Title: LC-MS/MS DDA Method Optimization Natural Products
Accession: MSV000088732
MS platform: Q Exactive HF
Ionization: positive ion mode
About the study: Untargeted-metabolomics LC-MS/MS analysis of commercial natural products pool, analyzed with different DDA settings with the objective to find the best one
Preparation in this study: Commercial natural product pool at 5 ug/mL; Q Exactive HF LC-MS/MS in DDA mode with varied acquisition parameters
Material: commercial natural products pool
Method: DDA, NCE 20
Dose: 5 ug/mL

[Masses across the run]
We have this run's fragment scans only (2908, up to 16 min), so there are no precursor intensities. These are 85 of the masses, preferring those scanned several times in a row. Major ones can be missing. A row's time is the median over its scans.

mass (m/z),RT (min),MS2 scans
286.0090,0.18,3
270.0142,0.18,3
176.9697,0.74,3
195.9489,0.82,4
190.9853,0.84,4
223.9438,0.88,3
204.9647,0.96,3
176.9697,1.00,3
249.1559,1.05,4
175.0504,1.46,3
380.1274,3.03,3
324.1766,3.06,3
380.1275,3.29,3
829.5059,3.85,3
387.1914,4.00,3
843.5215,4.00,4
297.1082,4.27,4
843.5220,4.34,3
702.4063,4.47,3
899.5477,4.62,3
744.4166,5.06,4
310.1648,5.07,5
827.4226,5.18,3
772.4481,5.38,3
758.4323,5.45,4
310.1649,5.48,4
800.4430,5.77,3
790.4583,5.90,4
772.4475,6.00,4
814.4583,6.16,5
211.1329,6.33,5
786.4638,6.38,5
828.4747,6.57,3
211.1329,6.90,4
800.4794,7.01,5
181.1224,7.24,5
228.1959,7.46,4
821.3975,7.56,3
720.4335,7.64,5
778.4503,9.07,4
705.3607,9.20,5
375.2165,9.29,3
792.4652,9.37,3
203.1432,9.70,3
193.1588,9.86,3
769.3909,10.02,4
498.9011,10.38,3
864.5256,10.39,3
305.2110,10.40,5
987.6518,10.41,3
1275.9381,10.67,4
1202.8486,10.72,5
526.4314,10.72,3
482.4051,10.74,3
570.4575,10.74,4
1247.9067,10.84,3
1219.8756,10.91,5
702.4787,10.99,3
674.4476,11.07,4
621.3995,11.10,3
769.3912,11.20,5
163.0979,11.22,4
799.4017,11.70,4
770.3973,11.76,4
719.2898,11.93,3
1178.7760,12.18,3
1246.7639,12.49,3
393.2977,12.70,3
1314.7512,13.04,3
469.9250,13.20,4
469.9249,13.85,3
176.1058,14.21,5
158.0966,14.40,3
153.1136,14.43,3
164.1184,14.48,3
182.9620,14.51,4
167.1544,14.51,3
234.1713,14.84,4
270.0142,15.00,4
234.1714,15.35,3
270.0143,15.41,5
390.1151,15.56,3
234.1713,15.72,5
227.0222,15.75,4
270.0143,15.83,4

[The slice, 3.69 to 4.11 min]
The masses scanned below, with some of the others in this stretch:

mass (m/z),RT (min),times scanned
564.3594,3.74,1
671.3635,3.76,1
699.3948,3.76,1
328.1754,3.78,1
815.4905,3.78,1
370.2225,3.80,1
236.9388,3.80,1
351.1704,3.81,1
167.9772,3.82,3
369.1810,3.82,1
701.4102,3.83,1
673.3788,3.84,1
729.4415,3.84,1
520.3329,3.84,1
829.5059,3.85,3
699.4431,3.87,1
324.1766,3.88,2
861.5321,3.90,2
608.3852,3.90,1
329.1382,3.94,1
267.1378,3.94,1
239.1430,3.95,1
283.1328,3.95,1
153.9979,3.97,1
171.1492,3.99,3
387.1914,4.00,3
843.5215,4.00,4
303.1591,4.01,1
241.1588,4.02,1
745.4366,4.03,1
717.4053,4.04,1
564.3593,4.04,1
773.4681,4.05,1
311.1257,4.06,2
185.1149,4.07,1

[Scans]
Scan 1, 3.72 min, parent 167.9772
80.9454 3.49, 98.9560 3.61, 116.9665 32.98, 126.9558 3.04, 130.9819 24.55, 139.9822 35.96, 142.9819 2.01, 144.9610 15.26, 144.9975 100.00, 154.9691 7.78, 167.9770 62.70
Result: Likely inorganic or metal-containing ion.

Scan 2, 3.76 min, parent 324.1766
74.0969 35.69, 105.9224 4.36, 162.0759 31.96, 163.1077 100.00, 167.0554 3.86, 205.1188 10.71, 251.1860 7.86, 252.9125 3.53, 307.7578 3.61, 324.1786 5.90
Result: Ion C12H26N3O7+, likely [M+H]+ of C12H25N3O7; structure open. Class: Organooxygen compounds.
Peak formulas, by exact mass: 74.0969: C4H12N+ | 162.0759: C6H12NO4+ | 163.1077: C6H15N2O3+ | 205.1188: C8H17N2O4+ | 324.1786: C12H26N3O7+ precursor

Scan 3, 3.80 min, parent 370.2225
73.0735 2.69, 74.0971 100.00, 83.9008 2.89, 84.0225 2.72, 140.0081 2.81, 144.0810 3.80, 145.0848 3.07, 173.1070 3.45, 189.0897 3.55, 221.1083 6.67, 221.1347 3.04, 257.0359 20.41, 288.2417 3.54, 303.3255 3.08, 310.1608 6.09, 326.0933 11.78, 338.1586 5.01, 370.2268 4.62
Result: Best ion formula, uncertain: C19H32NO6+. A better scan would help confirm this.
Peak formulas, by exact mass: 74.0971: C4H12N+ | 370.2268: C19H32NO6+ precursor

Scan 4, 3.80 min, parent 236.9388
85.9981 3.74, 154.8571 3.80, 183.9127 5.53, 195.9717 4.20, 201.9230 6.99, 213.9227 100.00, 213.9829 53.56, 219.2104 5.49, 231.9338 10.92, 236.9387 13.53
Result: Likely inorganic or metal-containing ion.

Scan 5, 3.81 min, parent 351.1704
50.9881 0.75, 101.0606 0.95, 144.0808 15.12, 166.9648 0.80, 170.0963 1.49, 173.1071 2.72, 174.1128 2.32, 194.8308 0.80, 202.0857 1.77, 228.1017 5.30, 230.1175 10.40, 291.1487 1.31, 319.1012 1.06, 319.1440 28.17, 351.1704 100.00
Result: The ion is C21H23N2O3+.
Peak formulas, by exact mass: 144.0808: C10H10N+ | 170.0963: C12H12N+ | 173.1071: C11H13N2+ | 174.1128: C8H16NO3+ | 202.0857: C12H12NO2+ | 228.1017: C14H14NO2+ | 230.1175: C14H16NO2+ | 291.1487: C19H19N2O+ (loss of C2H4O2) | 319.1440: C20H19N2O2+ (loss of CH4O) | 351.1704: C21H23N2O3+ precursor

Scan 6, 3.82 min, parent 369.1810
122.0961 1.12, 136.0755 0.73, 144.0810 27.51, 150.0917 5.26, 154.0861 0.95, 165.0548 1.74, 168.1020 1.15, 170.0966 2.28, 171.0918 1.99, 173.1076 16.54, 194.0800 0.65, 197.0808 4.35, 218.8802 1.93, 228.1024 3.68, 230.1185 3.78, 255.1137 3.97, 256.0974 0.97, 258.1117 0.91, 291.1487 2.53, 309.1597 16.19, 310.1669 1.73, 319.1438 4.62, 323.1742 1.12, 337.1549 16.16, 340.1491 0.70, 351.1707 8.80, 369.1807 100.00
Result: Ion C21H25N2O4+, likely [M+H]+ of C21H24N2O4; structure open.
Peak formulas, by exact mass: 122.0961: C8H12N+ | 144.0810: C10H10N+ | 150.0917: C9H12NO+ | 165.0548: C9H9O3+ | 168.1020: C9H14NO2+ | 170.0966: C12H12N+ | 171.0918: C11H11N2+ | 173.1076: C11H13N2+ | 197.0808: C10H13O4+ | 228.1024: C14H14NO2+ | 230.1185: C14H16NO2+ | 255.1137: C15H15N2O2+ | 291.1487: C19H19N2O+ (loss of C2H6O3) | 309.1597: C19H21N2O2+ (loss of C2H4O2) | 319.1438: C20H19N2O2+ | 337.1549: C20H21N2O3+ (loss of CH4O) | 351.1707: C21H23N2O3+ (loss of H2O) | 369.1807: C21H25N2O4+ precursor

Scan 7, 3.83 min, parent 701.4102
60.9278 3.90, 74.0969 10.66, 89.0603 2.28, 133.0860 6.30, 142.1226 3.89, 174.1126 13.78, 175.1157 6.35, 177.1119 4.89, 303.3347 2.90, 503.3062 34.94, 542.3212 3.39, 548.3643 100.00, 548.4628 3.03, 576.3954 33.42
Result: By mass alone: 174.1126 C8H16NO3+, 133.0860 C6H13O3+, 74.0969 C4H12N+.

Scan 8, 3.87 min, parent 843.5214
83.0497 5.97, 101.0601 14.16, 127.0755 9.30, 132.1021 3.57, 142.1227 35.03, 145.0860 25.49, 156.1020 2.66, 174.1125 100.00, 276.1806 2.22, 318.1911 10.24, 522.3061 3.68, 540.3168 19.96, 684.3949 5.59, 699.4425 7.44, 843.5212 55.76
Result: Putatively Spiramycin (C43H74N2O14, [M+H]+): COC1C(O)CC(=O)OC(C)CC=CC=CC(OC2CCC(N(C)C)C(C)O2)C(C)CC(CC=O)C1OC1OC(C)C(OC2CC(C)(O)C(O)C(C)O2)C(N(C)C)C1O.
Peak formulas, by exact mass: 83.0497: C5H7O+ | 101.0601: C5H9O2+ | 127.0755: C7H11O2+ | 142.1227: C8H16NO+ (piece *C1CCC(N(C)C)C(C)O1) | 145.0860: C7H13O3+ (piece *C1CC(C)(O)C(O)C(C)O1) | 156.1020: C8H14NO2+ | 174.1125: C8H16NO3+ | 318.1911: C15H28NO6+ (piece *C1OC(C)C(OC2CC(C)(O)C(O)C(C)O2)C(N(C)C)C1O) | 522.3061: C28H44NO8+ | 540.3168: C28H46NO9+ | 699.4425: C36H63N2O11+ | 843.5212: C43H75N2O14+ precursor

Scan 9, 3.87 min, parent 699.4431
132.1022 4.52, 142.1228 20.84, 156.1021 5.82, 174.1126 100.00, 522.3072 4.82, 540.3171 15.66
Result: Level 3: C36H62N2O11 | [M+H]+ | OC1CC(=O)OC(C)CC=CC=CC(OC2CCC(N(C)C)C(C)O2)C(C)CC(CC=O)C(OC2OC(C)C(O)C(N(C)C)C2O)C1OC or isomer.
Peak formulas, by exact mass: 132.1022: C6H14NO2+ | 142.1228: C8H16NO+ | 156.1021: C8H14NO2+ | 174.1126: C8H16NO3+

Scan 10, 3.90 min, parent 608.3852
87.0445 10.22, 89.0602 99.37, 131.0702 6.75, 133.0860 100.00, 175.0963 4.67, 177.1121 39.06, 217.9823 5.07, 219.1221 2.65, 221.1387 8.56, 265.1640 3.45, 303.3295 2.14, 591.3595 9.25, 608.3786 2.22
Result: C26H54O14, [M+NH4]+: HO-PEG13-OH or an isomer (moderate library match). OCCOCCOCCOCCOCCOCCOCCOCCOCCOCCOCCOCCOCCO.
Peak formulas, by exact mass: 87.0445: C4H7O2+ | 89.0602: C4H9O2+ | 133.0860: C6H13O3+ | 177.1121: C8H17O4+ | 219.1221: C10H19O5+ | 221.1387: C10H21O5+ | 265.1640: C12H25O6+ | 608.3786: C26H58NO14+ precursor

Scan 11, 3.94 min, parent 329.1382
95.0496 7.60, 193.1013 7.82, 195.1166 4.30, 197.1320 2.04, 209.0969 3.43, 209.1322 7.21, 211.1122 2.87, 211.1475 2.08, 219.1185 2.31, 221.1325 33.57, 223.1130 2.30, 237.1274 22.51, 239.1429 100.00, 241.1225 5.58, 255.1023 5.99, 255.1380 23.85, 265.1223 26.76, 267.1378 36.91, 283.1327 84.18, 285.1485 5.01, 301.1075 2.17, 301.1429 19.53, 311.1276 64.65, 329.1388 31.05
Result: The ion is C19H21O5+.
Peak formulas, by exact mass: 95.0496: C6H7O+ | 193.1013: C15H13+ | 195.1166: C15H15+ | 209.1322: C16H17+ | 221.1325: C17H17+ | 237.1274: C17H17O+ (loss of C2H4O4) | 239.1429: C17H19O+ (loss of C2H2O4) | 241.1225: C16H17O2+ (loss of C3H4O3) | 255.1023: C16H15O3+ (loss of C3H6O2) | 255.1380: C17H19O2+ (loss of C2H2O3) | 265.1223: C18H17O2+ (loss of CH2O2 + H2O) | 267.1378: C18H19O2+ (loss of CH2O3) | 283.1327: C18H19O3+ (loss of CH2O2) | 285.1485: C18H21O3+ (loss of CO2) | 301.1429: C18H21O4+ (loss of CO) | 311.1276: C19H19O4+ (loss of H2O) | 329.1388: C19H21O5+ precursor

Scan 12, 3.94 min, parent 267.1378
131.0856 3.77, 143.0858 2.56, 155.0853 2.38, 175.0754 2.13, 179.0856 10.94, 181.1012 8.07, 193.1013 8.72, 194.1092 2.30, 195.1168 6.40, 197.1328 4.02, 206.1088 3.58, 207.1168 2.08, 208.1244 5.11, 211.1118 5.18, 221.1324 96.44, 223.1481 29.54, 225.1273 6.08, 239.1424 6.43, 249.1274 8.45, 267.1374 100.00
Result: The ion is C18H19O2+.
Peak formulas, by exact mass: 179.0856: C14H11+ (loss of C4H8O2) | 181.1012: C14H13+ (loss of C4H6O2) | 193.1013: C15H13+ (loss of C3H6O2) | 195.1168: C15H15+ (loss of C3H4O2) | 197.1328: C15H17+ (loss of C3H2O2) | 211.1118: C15H15O+ (loss of C3H4O) | 221.1324: C17H17+ (loss of CH2O2) | 223.1481: C17H19+ (loss of CO2) | 225.1273: C16H17O+ (loss of C2H2O) | 239.1424: C17H19O+ (loss of CO) | 249.1274: C18H17O+ (loss of H2O) | 267.1374: C18H19O2+ precursor

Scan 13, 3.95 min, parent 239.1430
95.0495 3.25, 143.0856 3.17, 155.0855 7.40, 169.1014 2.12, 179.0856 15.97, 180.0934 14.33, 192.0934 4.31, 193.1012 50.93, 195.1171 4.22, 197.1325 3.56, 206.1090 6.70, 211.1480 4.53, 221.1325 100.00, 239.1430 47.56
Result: The ion is C17H19O+.
Peak formulas, by exact mass: 155.0855: C12H11+ (loss of C5H8O) | 179.0856: C14H11+ (loss of C3H8O) | 180.0934: C14H12+• | 193.1012: C15H13+ (loss of C2H6O) | 195.1171: C15H15+ (loss of C2H4O) | 211.1480: C16H19+ (loss of CO) | 221.1325: C17H17+ (loss of H2O) | 239.1430: C17H19O+ precursor

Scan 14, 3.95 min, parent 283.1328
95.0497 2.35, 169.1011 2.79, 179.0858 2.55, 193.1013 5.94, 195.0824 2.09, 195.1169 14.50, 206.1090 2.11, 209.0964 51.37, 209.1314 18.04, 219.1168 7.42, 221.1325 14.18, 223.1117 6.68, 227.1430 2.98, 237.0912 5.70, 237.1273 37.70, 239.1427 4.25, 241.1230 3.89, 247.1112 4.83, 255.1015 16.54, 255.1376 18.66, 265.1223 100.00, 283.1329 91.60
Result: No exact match. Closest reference: Gibberellic acid, C=C1CC23CC1(O)CCC2C12C=CC(O)C(C)(C(=O)O1)C2C3C(=O)O ([M+H-H2O]+ 329.1384), shifted by -46.0055 (-CH2O2). That gives C18H19O3+. The link is tentative.
Peak formulas, by exact mass: 95.0497: C6H7O+ | 169.1011: C13H13+ | 179.0858: C14H11+ | 193.1013: C15H13+ (loss of C3H6O3) | 195.1169: C15H15+ (loss of C3H4O3) | 209.0964: C15H13O+ (loss of C3H6O2) | 219.1168: C17H15+ (loss of CH2O2 + H2O) | 221.1325: C17H17+ (loss of CH2O3) | 223.1117: C16H15O+ (loss of C2H4O2) | 227.1430: C16H19O+ (loss of C2O2) | 237.1273: C17H17O+ (loss of CH2O2) | 239.1427: C17H19O+ (loss of CO2) | 241.1230: C16H17O2+ (loss of C2H2O) | 255.1015: C16H15O3+ (loss of C2H4) | 255.1376: C17H19O2+ (loss of CO) | 265.1223: C18H17O2+ (loss of H2O) | 283.1329: C18H19O3+ precursor

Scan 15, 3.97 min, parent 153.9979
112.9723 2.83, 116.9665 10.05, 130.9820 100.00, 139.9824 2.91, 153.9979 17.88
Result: Likely inorganic or metal-containing ion.

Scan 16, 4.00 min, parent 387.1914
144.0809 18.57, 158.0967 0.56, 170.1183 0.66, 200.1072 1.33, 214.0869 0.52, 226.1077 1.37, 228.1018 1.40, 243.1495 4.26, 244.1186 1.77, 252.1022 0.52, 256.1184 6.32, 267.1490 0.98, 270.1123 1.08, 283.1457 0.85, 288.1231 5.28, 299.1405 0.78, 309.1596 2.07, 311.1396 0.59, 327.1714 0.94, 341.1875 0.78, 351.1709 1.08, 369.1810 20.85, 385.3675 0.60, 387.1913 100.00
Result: Ion C21H27N2O5+, likely [M+H]+ of C21H26N2O5; structure open.
Peak formulas, by exact mass: 144.0809: C10H10N+ | 200.1072: C13H14NO+ | 226.1077: C11H16NO4+ | 228.1018: C14H14NO2+ | 243.1495: C15H19N2O+ | 244.1186: C11H18NO5+ | 256.1184: C12H18NO5+ | 267.1490: C17H19N2O+ | 270.1123: C16H16NO3+ | 288.1231: C16H18NO4+ (loss of C5H9NO) | 309.1596: C19H21N2O2+ (loss of C2H6O3) | 327.1714: C19H23N2O3+ (loss of C2H4O2) | 351.1709: C21H23N2O3+ (loss of 2 H2O) | 369.1810: C21H25N2O4+ (loss of H2O) | 387.1913: C21H27N2O5+ precursor

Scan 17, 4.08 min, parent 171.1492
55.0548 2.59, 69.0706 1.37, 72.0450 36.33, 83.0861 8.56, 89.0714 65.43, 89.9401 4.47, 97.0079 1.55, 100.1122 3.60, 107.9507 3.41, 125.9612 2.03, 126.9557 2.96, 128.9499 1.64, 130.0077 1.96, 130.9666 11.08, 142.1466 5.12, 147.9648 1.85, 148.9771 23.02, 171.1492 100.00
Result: [M+H]+ of C9H18N2O; best candidate, uncertain: 3-Cyclohexyl-1,1-dimethylurea, CN(C)C(=O)NC1CCCCC1.
Possible structures for C9H18N2O [M+H]+ (probability): 3-Cyclohexyl-1,1-dimethylurea, CN(C)C(=O)NC1CCCCC1: 0.58 | not listed: 0.42
Peak formulas, by exact mass: 72.0450: C3H6NO+ (loss of C6H13N) | 83.0861: C6H11+ (loss of C3H8N2O) | 89.0714: C3H9N2O+ (loss of C6H10) | 100.1122: C6H14N+ (loss of C3H5NO) | 171.1492: C9H19N2O+ precursor

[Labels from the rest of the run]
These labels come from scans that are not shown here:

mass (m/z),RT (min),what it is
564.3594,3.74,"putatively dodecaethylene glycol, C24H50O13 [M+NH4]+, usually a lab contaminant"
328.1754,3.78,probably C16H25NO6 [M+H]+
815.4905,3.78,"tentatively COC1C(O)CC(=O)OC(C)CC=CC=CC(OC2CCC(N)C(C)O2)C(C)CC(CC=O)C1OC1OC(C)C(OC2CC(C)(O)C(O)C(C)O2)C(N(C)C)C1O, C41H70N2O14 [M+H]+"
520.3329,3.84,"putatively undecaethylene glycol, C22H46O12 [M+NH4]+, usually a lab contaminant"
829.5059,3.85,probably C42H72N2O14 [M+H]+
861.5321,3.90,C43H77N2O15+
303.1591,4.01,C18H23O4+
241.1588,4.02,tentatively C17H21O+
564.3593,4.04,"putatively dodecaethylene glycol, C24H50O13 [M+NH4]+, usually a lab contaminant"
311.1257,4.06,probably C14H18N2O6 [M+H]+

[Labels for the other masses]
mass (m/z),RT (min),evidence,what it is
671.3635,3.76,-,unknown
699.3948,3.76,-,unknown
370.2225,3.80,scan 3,tentatively C19H32NO6+
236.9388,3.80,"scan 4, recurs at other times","probably an inorganic or metal-containing ion (perhaps background, or a peak's tail)"
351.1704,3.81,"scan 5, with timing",probably [M+H-H2O]+ of the molecule that gives 369.1810 (C21H24N2O4)
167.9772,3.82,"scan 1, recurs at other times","probably an inorganic or metal-containing ion (perhaps background, or a peak's tail)"
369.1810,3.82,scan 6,probably C21H24N2O4 [M+H]+
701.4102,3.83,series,"probably an ethoxylated polymer, in a series with steps of C2H4O"
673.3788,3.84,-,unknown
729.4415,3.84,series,"probably an ethoxylated polymer, in a series with steps of C2H4O"
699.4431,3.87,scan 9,"tentatively COC1C(O)CC(=O)OC(C)CC=CC=CC(OC2CCC(N(C)C)C(C)O2)C(C)CC(CC=O)C1OC1OC(C)C(O)C(N(C)C)C1O or an isomer, C36H62N2O11 [M+H]+"
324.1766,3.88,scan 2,probably C12H25N3O7 [M+H]+
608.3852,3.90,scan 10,"tentatively HO-PEG13-OH or an isomer, C26H54O14 [M+NH4]+, usually a lab contaminant"
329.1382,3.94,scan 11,C19H21O5+
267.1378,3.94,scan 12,C18H19O2+
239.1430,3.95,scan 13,C17H19O+
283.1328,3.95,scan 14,C18H19O3+
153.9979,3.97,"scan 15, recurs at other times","probably an inorganic or metal-containing ion (perhaps background, or a peak's tail)"
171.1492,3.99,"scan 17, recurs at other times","tentatively 3-Cyclohexyl-1,1-dimethylurea, C9H18N2O [M+H]+ (perhaps background, or a peak's tail)"
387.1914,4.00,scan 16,probably C21H26N2O5 [M+H]+
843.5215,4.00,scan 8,"putatively Spiramycin, C43H74N2O14 [M+H]+"
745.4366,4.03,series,"probably an ethoxylated polymer, in a series with steps of C2H4O"
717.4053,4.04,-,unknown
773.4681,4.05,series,"probably an ethoxylated polymer, in a series with steps of C2H4O"
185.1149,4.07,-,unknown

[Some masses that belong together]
- At 3.82 min, 2 masses probably come from one molecule, C21H24N2O4: 369.1810 [M+H]+ and 351.1704 [M+H-H2O]+.